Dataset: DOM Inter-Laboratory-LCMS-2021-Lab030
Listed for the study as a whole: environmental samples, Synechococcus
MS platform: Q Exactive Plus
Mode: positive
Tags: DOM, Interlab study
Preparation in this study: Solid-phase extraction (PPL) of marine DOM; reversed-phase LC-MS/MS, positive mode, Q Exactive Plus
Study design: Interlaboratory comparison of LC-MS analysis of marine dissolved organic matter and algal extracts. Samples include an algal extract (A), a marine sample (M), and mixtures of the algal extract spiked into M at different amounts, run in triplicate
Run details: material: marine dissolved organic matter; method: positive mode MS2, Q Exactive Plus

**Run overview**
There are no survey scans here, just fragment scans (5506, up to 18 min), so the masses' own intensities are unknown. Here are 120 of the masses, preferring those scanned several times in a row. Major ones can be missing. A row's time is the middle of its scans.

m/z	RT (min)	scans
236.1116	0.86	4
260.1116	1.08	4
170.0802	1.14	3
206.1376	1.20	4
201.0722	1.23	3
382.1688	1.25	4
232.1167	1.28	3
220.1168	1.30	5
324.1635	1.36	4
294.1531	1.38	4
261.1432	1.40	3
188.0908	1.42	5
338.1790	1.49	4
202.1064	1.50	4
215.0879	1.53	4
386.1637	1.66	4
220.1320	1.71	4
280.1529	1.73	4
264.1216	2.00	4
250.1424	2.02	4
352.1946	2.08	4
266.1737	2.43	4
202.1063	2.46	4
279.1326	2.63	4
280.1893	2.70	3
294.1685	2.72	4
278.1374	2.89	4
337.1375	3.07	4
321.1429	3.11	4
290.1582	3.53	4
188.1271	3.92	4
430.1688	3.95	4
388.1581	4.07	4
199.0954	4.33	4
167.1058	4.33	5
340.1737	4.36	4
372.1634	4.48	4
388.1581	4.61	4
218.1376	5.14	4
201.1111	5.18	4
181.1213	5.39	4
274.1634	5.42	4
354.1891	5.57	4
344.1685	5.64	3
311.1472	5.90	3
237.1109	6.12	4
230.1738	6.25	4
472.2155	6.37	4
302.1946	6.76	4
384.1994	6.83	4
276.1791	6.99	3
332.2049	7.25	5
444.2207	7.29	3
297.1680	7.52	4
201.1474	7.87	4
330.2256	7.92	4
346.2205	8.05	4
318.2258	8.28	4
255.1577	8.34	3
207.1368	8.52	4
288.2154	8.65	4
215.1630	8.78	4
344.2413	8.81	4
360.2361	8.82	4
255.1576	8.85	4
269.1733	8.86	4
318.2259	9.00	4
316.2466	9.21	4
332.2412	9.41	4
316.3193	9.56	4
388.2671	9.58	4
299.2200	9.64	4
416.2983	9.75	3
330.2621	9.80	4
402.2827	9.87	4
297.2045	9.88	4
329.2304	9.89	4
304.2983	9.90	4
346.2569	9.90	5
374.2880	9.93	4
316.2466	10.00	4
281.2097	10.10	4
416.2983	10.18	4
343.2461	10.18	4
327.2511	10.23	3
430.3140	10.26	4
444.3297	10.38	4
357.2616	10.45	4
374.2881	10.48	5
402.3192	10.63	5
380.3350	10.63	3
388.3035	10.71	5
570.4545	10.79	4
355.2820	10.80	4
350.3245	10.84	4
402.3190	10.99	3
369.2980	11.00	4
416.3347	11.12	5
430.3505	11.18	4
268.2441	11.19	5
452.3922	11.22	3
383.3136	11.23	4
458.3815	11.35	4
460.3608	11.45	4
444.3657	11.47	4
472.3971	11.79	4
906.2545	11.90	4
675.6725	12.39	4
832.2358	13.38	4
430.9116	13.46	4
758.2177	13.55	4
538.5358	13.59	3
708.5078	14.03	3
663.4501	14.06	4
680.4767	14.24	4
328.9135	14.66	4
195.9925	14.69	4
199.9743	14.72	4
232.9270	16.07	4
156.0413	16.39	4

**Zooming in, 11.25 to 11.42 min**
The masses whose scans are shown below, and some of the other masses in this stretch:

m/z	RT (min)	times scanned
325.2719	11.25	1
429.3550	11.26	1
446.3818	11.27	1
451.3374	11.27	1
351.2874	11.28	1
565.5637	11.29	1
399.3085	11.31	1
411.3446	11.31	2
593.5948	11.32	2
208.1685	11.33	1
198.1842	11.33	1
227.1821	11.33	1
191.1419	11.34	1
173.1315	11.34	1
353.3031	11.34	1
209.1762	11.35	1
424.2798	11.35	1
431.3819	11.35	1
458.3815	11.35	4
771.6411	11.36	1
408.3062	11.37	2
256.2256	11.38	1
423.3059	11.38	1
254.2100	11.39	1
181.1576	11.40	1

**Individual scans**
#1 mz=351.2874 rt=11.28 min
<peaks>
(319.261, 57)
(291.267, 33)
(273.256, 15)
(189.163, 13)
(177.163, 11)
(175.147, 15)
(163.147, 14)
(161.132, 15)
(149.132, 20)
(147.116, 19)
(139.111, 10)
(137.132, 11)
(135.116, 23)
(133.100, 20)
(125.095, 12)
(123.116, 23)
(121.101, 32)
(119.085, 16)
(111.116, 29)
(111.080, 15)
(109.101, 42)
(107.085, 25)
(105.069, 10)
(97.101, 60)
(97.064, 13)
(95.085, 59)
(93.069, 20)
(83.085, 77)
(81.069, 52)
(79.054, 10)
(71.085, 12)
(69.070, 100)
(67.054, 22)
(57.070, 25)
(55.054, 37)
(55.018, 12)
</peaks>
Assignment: Composition C22H39O3+; not identified further. Estimated probability 0.99.
Peaks: 55.018 C3H3O+ | 55.054 C4H7+ | 57.070 C4H9+ | 67.054 C5H7+ | 69.070 C5H9+ | 71.085 C5H11+ | 79.054 C6H7+ | 81.069 C6H9+ | 83.085 C6H11+ | 93.069 C7H9+ | 95.085 C7H11+ | 97.064 C6H9O+ | 97.101 C7H13+ | 105.069 C8H9+ | 107.085 C8H11+ | 109.101 C8H13+ | 111.080 C7H11O+ | 111.116 C8H15+ | 119.085 C9H11+ | 121.101 C9H13+ | 123.116 C9H15+ | 125.095 C8H13O+ | 133.100 C10H13+ | 135.116 C10H15+ | 137.132 C10H17+ | 139.111 C9H15O+ | 147.116 C11H15+ | 149.132 C11H17+ | 161.132 C12H17+ | 163.147 C12H19+ | 175.147 C13H19+ | 177.163 C13H21+ | 189.163 C14H21+ | 273.256 C20H33+ | 291.267 C20H35O+ | 319.261 C21H35O2+

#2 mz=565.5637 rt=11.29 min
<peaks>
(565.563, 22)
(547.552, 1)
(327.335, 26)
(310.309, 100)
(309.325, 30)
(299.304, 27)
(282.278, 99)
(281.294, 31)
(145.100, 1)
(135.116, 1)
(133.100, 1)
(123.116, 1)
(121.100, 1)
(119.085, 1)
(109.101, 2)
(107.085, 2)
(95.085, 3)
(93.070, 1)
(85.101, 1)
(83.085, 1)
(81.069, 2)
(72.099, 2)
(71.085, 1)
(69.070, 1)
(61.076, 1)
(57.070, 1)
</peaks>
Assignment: Likely N-[2-(hexadecanoylamino)ethyl]octadecanamide, CCCCCCCCCCCCCCCCCC(=O)NCCNC(=O)CCCCCCCCCCCCCCC or a close isomer (C36H72N2O2, [M+H]+). Estimated probability 0.73.
Peaks: 281.294 C18H37N2+ | 282.278 C18H36NO+ | 299.304 C18H39N2O+ | 309.325 C20H41N2+ | 310.309 C20H40NO+ | 327.335 C20H43N2O+ | 565.563 precursor

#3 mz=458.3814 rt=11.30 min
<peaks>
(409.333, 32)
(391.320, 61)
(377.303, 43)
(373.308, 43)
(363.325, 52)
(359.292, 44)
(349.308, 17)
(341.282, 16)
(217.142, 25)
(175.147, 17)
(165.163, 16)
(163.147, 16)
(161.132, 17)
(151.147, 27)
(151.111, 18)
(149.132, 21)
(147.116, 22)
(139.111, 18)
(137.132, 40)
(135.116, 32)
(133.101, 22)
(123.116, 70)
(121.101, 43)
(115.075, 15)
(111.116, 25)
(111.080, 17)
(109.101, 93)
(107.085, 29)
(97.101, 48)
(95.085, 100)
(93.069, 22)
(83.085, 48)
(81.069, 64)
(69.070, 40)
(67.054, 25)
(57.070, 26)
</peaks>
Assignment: C26H52NO5+; most likely C26H48O5 as [M+NH4]+. No structure assigned. Estimated probability 0.98.
Peaks: 57.070 C4H9+ | 67.054 C5H7+ | 69.070 C5H9+ | 81.069 C6H9+ | 83.085 C6H11+ | 93.069 C7H9+ | 95.085 C7H11+ | 97.101 C7H13+ | 107.085 C8H11+ | 109.101 C8H13+ | 111.080 C7H11O+ | 111.116 C8H15+ | 115.075 C6H11O2+ | 121.101 C9H13+ | 123.116 C9H15+ | 133.101 C10H13+ | 135.116 C10H15+ | 137.132 C10H17+ | 139.111 C9H15O+ | 147.116 C11H15+ | 149.132 C11H17+ | 151.111 C10H15O+ | 151.147 C11H19+ | 161.132 C12H17+ | 163.147 C12H19+ | 165.163 C12H21+ | 175.147 C13H19+ | 217.142 C11H21O4+ | 341.282 C24H37O+ | 349.308 C23H41O2+ | 359.292 C24H39O2+ | 363.325 C24H43O2+ | 373.308 C25H41O2+ | 377.303 C24H41O3+

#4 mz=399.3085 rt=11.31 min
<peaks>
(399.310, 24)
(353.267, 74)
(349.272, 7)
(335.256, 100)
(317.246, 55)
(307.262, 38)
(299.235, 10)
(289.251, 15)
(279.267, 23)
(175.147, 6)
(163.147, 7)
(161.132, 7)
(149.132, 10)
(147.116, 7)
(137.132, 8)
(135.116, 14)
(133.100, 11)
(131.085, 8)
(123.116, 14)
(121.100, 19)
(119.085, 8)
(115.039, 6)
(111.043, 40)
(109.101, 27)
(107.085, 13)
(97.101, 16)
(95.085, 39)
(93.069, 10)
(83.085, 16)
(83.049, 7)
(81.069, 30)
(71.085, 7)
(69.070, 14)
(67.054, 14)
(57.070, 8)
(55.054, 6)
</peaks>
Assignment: C23H43O5+; most likely C23H42O5 as [M+H]+. No structure assigned. Estimated probability 0.91.
Peaks: 55.054 C4H7+ | 57.070 C4H9+ | 67.054 C5H7+ | 69.070 C5H9+ | 71.085 C5H11+ | 81.069 C6H9+ | 83.049 C5H7O+ | 83.085 C6H11+ | 93.069 C7H9+ | 95.085 C7H11+ | 97.101 C7H13+ | 107.085 C8H11+ | 109.101 C8H13+ | 111.043 C6H7O2+ | 115.039 C5H7O3+ | 119.085 C9H11+ | 121.100 C9H13+ | 123.116 C9H15+ | 131.085 C10H11+ | 133.100 C10H13+ | 135.116 C10H15+ | 137.132 C10H17+ | 147.116 C11H15+ | 149.132 C11H17+ | 161.132 C12H17+ | 163.147 C12H19+ | 175.147 C13H19+ | 279.267 C19H35O+ | 289.251 C20H33O+ | 299.235 C21H31O+ | 307.262 C20H35O2+ | 317.246 C21H33O2+ | 335.256 C21H35O3+ | 349.272 C22H37O3+ | 353.267 C21H37O4+ | 399.310 precursor
Possible structures for C23H42O5 [M+H]+ (probability): CCCCCCCCCCCCCCCC1(OC)C=CC(CC(=O)OC)OO1 43% | something else 57%

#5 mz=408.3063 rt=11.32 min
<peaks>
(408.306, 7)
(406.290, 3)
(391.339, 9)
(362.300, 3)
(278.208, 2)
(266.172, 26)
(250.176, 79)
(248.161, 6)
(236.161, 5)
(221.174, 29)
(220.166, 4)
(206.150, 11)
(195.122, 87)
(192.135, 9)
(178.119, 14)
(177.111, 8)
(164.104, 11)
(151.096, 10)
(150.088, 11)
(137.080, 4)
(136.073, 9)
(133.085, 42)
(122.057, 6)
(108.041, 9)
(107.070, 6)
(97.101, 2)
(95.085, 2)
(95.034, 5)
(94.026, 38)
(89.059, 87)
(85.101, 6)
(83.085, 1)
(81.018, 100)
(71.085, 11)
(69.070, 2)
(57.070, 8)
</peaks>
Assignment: Tentative composition C22H43NNaO4+. Estimated probability 0.67.
Peaks: 57.070 C4H9+ | 71.085 C5H11+ | 85.101 C6H13+ | 94.026 C3H5NNaO+ | 95.034 C2H7O4+ | 107.070 C4H11O3+ | 108.041 C4H7NNaO+ | 122.057 C5H9NNaO+ | 136.073 C6H11NNaO+ | 137.080 C5H13O4+ | 150.088 C7H13NNaO+ | 151.096 C6H15O4+ | 164.104 C8H15NNaO+ | 178.119 C9H17NNaO+ | 192.135 C10H19NNaO+ | 206.150 C11H21NNaO+ | 221.174 C11H25O4+ | 236.161 C12H23NNaO2+ | 248.161 C13H23NNaO2+ | 250.176 C13H25NNaO2+ | 266.172 C13H25NNaO3+ | 408.306 precursor

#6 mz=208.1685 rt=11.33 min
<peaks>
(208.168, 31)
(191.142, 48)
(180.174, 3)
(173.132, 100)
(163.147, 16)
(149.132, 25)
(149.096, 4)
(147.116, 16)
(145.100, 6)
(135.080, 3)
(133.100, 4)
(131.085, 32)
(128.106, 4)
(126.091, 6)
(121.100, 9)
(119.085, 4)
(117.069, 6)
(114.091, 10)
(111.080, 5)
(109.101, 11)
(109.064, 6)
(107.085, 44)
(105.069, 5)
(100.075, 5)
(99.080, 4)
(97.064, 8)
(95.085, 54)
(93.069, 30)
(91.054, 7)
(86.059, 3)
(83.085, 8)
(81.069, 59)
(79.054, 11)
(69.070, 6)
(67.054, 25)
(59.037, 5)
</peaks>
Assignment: Composition C13H22NO+; not identified further. Estimated probability 0.96.
Peaks: 67.054 C5H7+ | 69.070 C5H9+ | 79.054 C6H7+ | 81.069 C6H9+ | 83.085 C6H11+ | 91.054 C7H7+ | 93.069 C7H9+ | 95.085 C7H11+ | 97.064 C6H9O+ | 100.075 C5H10NO+ | 105.069 C8H9+ | 107.085 C8H11+ | 109.064 C7H9O+ | 109.101 C8H13+ | 111.080 C7H11O+ | 114.091 C6H12NO+ | 119.085 C9H11+ | 121.100 C9H13+ | 126.091 C7H12NO+ | 128.106 C7H14NO+ | 131.085 C10H11+ | 145.100 C11H13+ | 147.116 C11H15+ | 149.132 C11H17+ | 163.147 C12H19+ | 173.132 C13H17+ | 191.142 C13H19O+ | 208.168 precursor

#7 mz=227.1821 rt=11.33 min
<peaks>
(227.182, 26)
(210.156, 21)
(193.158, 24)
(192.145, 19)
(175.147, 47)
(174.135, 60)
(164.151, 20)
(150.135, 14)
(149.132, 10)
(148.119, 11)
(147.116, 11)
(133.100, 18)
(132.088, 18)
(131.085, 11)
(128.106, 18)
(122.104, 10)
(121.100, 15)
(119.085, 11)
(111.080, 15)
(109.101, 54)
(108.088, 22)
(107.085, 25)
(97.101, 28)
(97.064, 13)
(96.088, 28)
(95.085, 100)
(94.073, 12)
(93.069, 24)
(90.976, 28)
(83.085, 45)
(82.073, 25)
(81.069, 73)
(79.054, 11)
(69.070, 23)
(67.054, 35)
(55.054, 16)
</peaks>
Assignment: Composition C13H24NO2+; not identified further. The selected precursor is its M+1 isotope peak. Estimated probability 0.98.

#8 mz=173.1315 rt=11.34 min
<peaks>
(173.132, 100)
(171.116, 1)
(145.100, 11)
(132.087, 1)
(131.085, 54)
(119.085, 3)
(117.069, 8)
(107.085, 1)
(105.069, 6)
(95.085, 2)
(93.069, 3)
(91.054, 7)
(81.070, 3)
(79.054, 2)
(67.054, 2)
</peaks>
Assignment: Composition C13H17+; not identified further. Estimated probability 0.99.
Peaks: 79.054 C6H7+ | 81.070 C6H9+ | 91.054 C7H7+ | 93.069 C7H9+ | 105.069 C8H9+ | 117.069 C9H9+ | 119.085 C9H11+ | 131.085 C10H11+ | 145.100 C11H13+ | 173.132 precursor

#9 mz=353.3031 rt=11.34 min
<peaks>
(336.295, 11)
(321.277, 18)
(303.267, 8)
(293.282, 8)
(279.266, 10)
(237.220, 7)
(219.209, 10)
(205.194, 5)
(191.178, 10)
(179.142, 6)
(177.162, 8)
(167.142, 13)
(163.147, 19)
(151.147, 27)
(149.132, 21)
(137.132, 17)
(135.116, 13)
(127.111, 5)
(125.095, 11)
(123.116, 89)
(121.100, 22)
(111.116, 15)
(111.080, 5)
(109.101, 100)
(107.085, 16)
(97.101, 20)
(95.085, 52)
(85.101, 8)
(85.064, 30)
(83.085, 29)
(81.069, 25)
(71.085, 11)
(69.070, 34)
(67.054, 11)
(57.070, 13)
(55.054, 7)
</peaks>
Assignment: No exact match. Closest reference: MG 16:1 ([M+H-H2O]+ 311.2581), shifted by +42.0470 (+C3H6). 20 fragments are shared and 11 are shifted. Ion formula C22H41O3+. Likely change: C3H6 more (longer chain). The formula is firmer than the structure.
Peaks: 55.054 C4H7+ | 57.070 C4H9+ | 67.054 C5H7+ | 69.070 C5H9+ | 71.085 C5H11+ | 81.069 C6H9+ | 83.085 C6H11+ | 85.064 C5H9O+ | 85.101 C6H13+ | 95.085 C7H11+ | 97.101 C7H13+ | 107.085 C8H11+ | 109.101 C8H13+ | 111.080 C7H11O+ | 111.116 C8H15+ | 121.100 C9H13+ | 123.116 C9H15+ | 125.095 C8H13O+ | 127.111 C8H15O+ | 135.116 C10H15+ | 137.132 C10H17+ | 149.132 C11H17+ | 151.147 C11H19+ | 163.147 C12H19+ | 167.142 C11H19O+ | 177.162 C13H21+ | 191.178 C14H23+ | 205.194 C15H25+ | 219.209 C16H27+ | 237.220 C16H29O+ | 279.266 C19H35O+

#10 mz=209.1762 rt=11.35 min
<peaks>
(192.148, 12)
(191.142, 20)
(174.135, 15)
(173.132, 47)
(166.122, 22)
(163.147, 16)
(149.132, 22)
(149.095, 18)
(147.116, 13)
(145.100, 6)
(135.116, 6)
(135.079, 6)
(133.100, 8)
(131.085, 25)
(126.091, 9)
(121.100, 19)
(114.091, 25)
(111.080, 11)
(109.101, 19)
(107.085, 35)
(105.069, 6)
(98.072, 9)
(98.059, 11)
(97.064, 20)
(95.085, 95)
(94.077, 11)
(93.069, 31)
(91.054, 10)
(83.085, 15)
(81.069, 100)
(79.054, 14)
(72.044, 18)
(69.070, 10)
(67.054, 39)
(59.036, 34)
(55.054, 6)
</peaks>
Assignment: Low-mass fragments fit 166.122 C10H16NO+, 163.147 C12H19+, 149.132 C11H17+, 135.116 C10H15+. No confident formula. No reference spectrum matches.

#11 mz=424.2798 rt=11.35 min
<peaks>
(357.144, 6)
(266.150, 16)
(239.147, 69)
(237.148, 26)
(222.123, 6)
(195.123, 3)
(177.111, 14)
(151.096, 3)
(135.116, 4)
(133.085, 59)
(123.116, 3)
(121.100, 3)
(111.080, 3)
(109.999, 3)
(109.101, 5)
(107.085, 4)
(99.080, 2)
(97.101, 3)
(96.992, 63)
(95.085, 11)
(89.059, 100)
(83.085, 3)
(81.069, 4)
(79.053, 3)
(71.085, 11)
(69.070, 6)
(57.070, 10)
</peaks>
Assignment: Tentative formulas, best first: C20H43NO6P+, score 0.60. Top candidate: [M+H]+ of C20H42NO6P. Under C20H43NO6P+: assigned ions: 266.150 C11H25NO4P+, 222.123 C9H21NO3P+, 135.116 C10H15+, 133.085 C6H13O3+, 109.101 C8H13+, 107.085 C8H11+, 96.992 C4HO3+, 95.085 C7H11+, 89.059 C4H9O2+, 71.085 C5H11+, 69.070 C5H9+, 57.070 C4H9+. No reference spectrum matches.

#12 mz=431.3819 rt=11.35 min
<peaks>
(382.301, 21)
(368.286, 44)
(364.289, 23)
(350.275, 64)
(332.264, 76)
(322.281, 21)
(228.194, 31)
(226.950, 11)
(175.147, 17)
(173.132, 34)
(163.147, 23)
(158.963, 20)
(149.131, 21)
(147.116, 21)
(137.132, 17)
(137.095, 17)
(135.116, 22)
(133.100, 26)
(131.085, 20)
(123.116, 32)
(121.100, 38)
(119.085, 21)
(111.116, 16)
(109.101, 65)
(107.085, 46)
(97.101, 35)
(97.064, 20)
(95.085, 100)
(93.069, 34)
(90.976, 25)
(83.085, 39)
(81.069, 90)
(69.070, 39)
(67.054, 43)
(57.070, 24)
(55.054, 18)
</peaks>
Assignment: Tentative formulas, best first: C24H51N2O4+, score 0.59. Under C24H51N2O4+: assigned product ions: 228.194 C13H26NO2+, 175.147 C13H19+, 173.132 C13H17+, 163.147 C12H19+, 149.131 C11H17+, 147.116 C11H15+, 137.132 C10H17+, 137.095 C9H13O+, 135.116 C10H15+, 133.100 C10H13+, 131.085 C10H11+, 123.116 C9H15+, 121.100 C9H13+, 119.085 C9H11+, 111.116 C8H15+, 109.101 C8H13+, 107.085 C8H11+, 97.101 C7H13+, 97.064 C6H9O+, 95.085 C7H11+, 93.069 C7H9+, 83.085 C6H11+, 81.069 C6H9+, 69.070 C5H9+, 67.054 C5H7+, 57.070 C4H9+, 55.054 C4H7+. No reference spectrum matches.

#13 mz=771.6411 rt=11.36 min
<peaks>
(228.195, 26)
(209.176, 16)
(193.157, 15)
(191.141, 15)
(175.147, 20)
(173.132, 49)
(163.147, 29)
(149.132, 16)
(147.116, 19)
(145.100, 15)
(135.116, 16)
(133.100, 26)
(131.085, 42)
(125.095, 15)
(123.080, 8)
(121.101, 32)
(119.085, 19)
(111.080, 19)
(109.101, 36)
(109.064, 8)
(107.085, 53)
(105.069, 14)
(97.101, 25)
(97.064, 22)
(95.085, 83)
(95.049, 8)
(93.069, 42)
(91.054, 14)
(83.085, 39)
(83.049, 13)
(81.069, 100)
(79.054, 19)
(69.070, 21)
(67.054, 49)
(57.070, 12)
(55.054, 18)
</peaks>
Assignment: Low-mass fragments fit 173.132 C13H17+, 163.147 C12H19+, 149.132 C11H17+, 147.116 C11H15+, 145.100 C11H13+, 135.116 C10H15+, 133.100 C10H13+, 131.085 C10H11+, 125.095 C8H13O+, 123.080 C8H11O+, 121.101 C9H13+, 119.085 C9H11+, 111.080 C7H11O+, 109.101 C8H13+, 109.064 C7H9O+, 107.085 C8H11+, 105.069 C8H9+, 97.101 C7H13+, 97.064 C6H9O+, 95.085 C7H11+, 95.049 C6H7O+, 93.069 C7H9+, 91.054 C7H7+, 83.085 C6H11+, 83.049 C5H7O+, 81.069 C6H9+, 79.054 C6H7+, 69.070 C5H9+, 67.054 C5H7+, 57.070 C4H9+, 55.054 C4H7+. No confident formula. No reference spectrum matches.

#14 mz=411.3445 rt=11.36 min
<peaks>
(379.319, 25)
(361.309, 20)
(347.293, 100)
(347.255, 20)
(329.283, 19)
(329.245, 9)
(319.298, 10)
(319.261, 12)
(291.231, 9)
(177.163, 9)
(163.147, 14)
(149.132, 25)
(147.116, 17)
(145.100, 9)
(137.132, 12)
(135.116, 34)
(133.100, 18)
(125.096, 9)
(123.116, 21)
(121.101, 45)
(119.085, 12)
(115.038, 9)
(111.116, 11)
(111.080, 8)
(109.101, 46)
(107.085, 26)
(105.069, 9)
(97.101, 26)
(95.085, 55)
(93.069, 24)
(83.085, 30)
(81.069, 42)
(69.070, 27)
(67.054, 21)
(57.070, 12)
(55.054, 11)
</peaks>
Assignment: C25H47O4+; most likely C25H46O4 as [M+H]+. No structure assigned. Estimated probability 0.93. Likely class: Fatty Acyls.
Peaks: 55.054 C4H7+ | 57.070 C4H9+ | 67.054 C5H7+ | 69.070 C5H9+ | 81.069 C6H9+ | 83.085 C6H11+ | 93.069 C7H9+ | 95.085 C7H11+ | 97.101 C7H13+ | 105.069 C8H9+ | 107.085 C8H11+ | 109.101 C8H13+ | 111.080 C7H11O+ | 111.116 C8H15+ | 115.038 C5H7O3+ | 119.085 C9H11+ | 121.101 C9H13+ | 123.116 C9H15+ | 125.096 C8H13O+ | 133.100 C10H13+ | 135.116 C10H15+ | 137.132 C10H17+ | 145.100 C11H13+ | 147.116 C11H15+ | 149.132 C11H17+ | 163.147 C12H19+ | 177.163 C13H21+ | 319.298 C22H39O+ | 329.283 C23H37O+ | 347.293 C23H39O2+ | 379.319 C24H43O3+
Possible structures for C25H46O4 [M+H]+ (probability): COC(=O)CCCCCCCCCC=CCCCCCCCCCCC(=O)OC (in silico) 14% | something else 86%

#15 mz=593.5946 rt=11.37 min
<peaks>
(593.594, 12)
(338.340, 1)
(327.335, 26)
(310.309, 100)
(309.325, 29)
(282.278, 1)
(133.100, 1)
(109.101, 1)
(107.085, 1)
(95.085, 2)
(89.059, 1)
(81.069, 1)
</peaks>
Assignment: Likely CCCCCCCCCCCCCCCCCC(=O)NCCNC(=O)CCCCCCCCCCCCCCCCC or a close isomer (C38H76N2O2, [M+H]+). Estimated probability 0.75. Likely class: Fatty Acyls.
Peaks: 309.325 C20H41N2+ | 310.309 C20H40NO+ | 327.335 C20H43N2O+ | 593.594 precursor

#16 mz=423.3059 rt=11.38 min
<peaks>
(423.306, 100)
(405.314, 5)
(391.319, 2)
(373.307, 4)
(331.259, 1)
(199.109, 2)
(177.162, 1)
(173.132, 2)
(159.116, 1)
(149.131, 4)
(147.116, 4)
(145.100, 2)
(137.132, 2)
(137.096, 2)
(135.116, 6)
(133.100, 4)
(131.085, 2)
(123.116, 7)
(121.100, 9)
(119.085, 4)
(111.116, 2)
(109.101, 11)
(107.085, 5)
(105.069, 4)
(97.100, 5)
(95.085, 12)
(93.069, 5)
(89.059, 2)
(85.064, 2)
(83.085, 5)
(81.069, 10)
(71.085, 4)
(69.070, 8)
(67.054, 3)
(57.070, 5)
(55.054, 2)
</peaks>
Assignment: Tentative composition C23H44NaO5+. Estimated probability 0.65.
Peaks: 55.054 C4H7+ | 57.070 C4H9+ | 67.054 C5H7+ | 69.070 C5H9+ | 71.085 C5H11+ | 81.069 C6H9+ | 83.085 C6H11+ | 85.064 C5H9O+ | 93.069 C7H9+ | 95.085 C7H11+ | 97.100 C7H13+ | 105.069 C8H9+ | 107.085 C8H11+ | 109.101 C8H13+ | 111.116 C8H15+ | 119.085 C9H11+ | 121.100 C9H13+ | 123.116 C9H15+ | 131.085 C10H11+ | 133.100 C10H13+ | 135.116 C10H15+ | 137.096 C9H13O+ | 137.132 C10H17+ | 145.100 C11H13+ | 147.116 C11H15+ | 149.131 C11H17+ | 159.116 C12H15+ | 173.132 C13H17+ | 177.162 C13H21+ | 331.259 C20H36NaO2+ | 423.306 precursor

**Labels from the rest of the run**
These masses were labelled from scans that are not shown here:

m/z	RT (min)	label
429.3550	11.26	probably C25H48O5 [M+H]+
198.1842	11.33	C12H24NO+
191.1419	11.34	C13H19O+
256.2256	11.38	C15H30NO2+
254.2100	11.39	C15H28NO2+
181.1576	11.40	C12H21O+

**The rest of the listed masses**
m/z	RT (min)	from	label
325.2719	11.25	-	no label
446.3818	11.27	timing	probably [M+NH4]+ of the molecule that gives 429.3550 (C25H48O5)
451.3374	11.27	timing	probably [M+Na]+ of the molecule that gives 429.3550 (C25H48O5)
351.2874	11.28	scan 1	C22H39O3+
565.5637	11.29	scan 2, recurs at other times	likely N-[2-(hexadecanoylamino)ethyl]octadecanamide or an isomer, C36H72N2O2 [M+H]+, usually a lab contaminant (perhaps background, or a peak's tail)
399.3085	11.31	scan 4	probably C23H42O5 [M+H]+
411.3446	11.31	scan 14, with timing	probably [M+H-H2O]+ of the molecule that gives 429.3550 (C25H48O5)
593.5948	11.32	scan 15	likely CCCCCCCCCCCCCCCCCC(=O)NCCNC(=O)CCCCCCCCCCCCCCCCC or an isomer, C38H76N2O2 [M+H]+, usually a lab contaminant
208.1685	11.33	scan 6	C13H22NO+
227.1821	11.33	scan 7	perhaps an isotope peak of C13H24NO2+
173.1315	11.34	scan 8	C13H17+
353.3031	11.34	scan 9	C22H41O3+
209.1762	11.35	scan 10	no label
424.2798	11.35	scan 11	no label
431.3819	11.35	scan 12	no label
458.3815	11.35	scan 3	probably C26H48O5 [M+NH4]+
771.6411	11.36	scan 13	no label
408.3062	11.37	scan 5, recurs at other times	tentatively C22H43NNaO4+ (perhaps background, or a peak's tail)
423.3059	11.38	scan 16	tentatively C23H44NaO5+

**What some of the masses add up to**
- At 11.26 min, 4 masses probably come from one molecule, C25H48O5: 429.3550 [M+H]+, 451.3374 [M+Na]+, 446.3818 [M+NH4]+ and 411.3446 [M+H-H2O]+.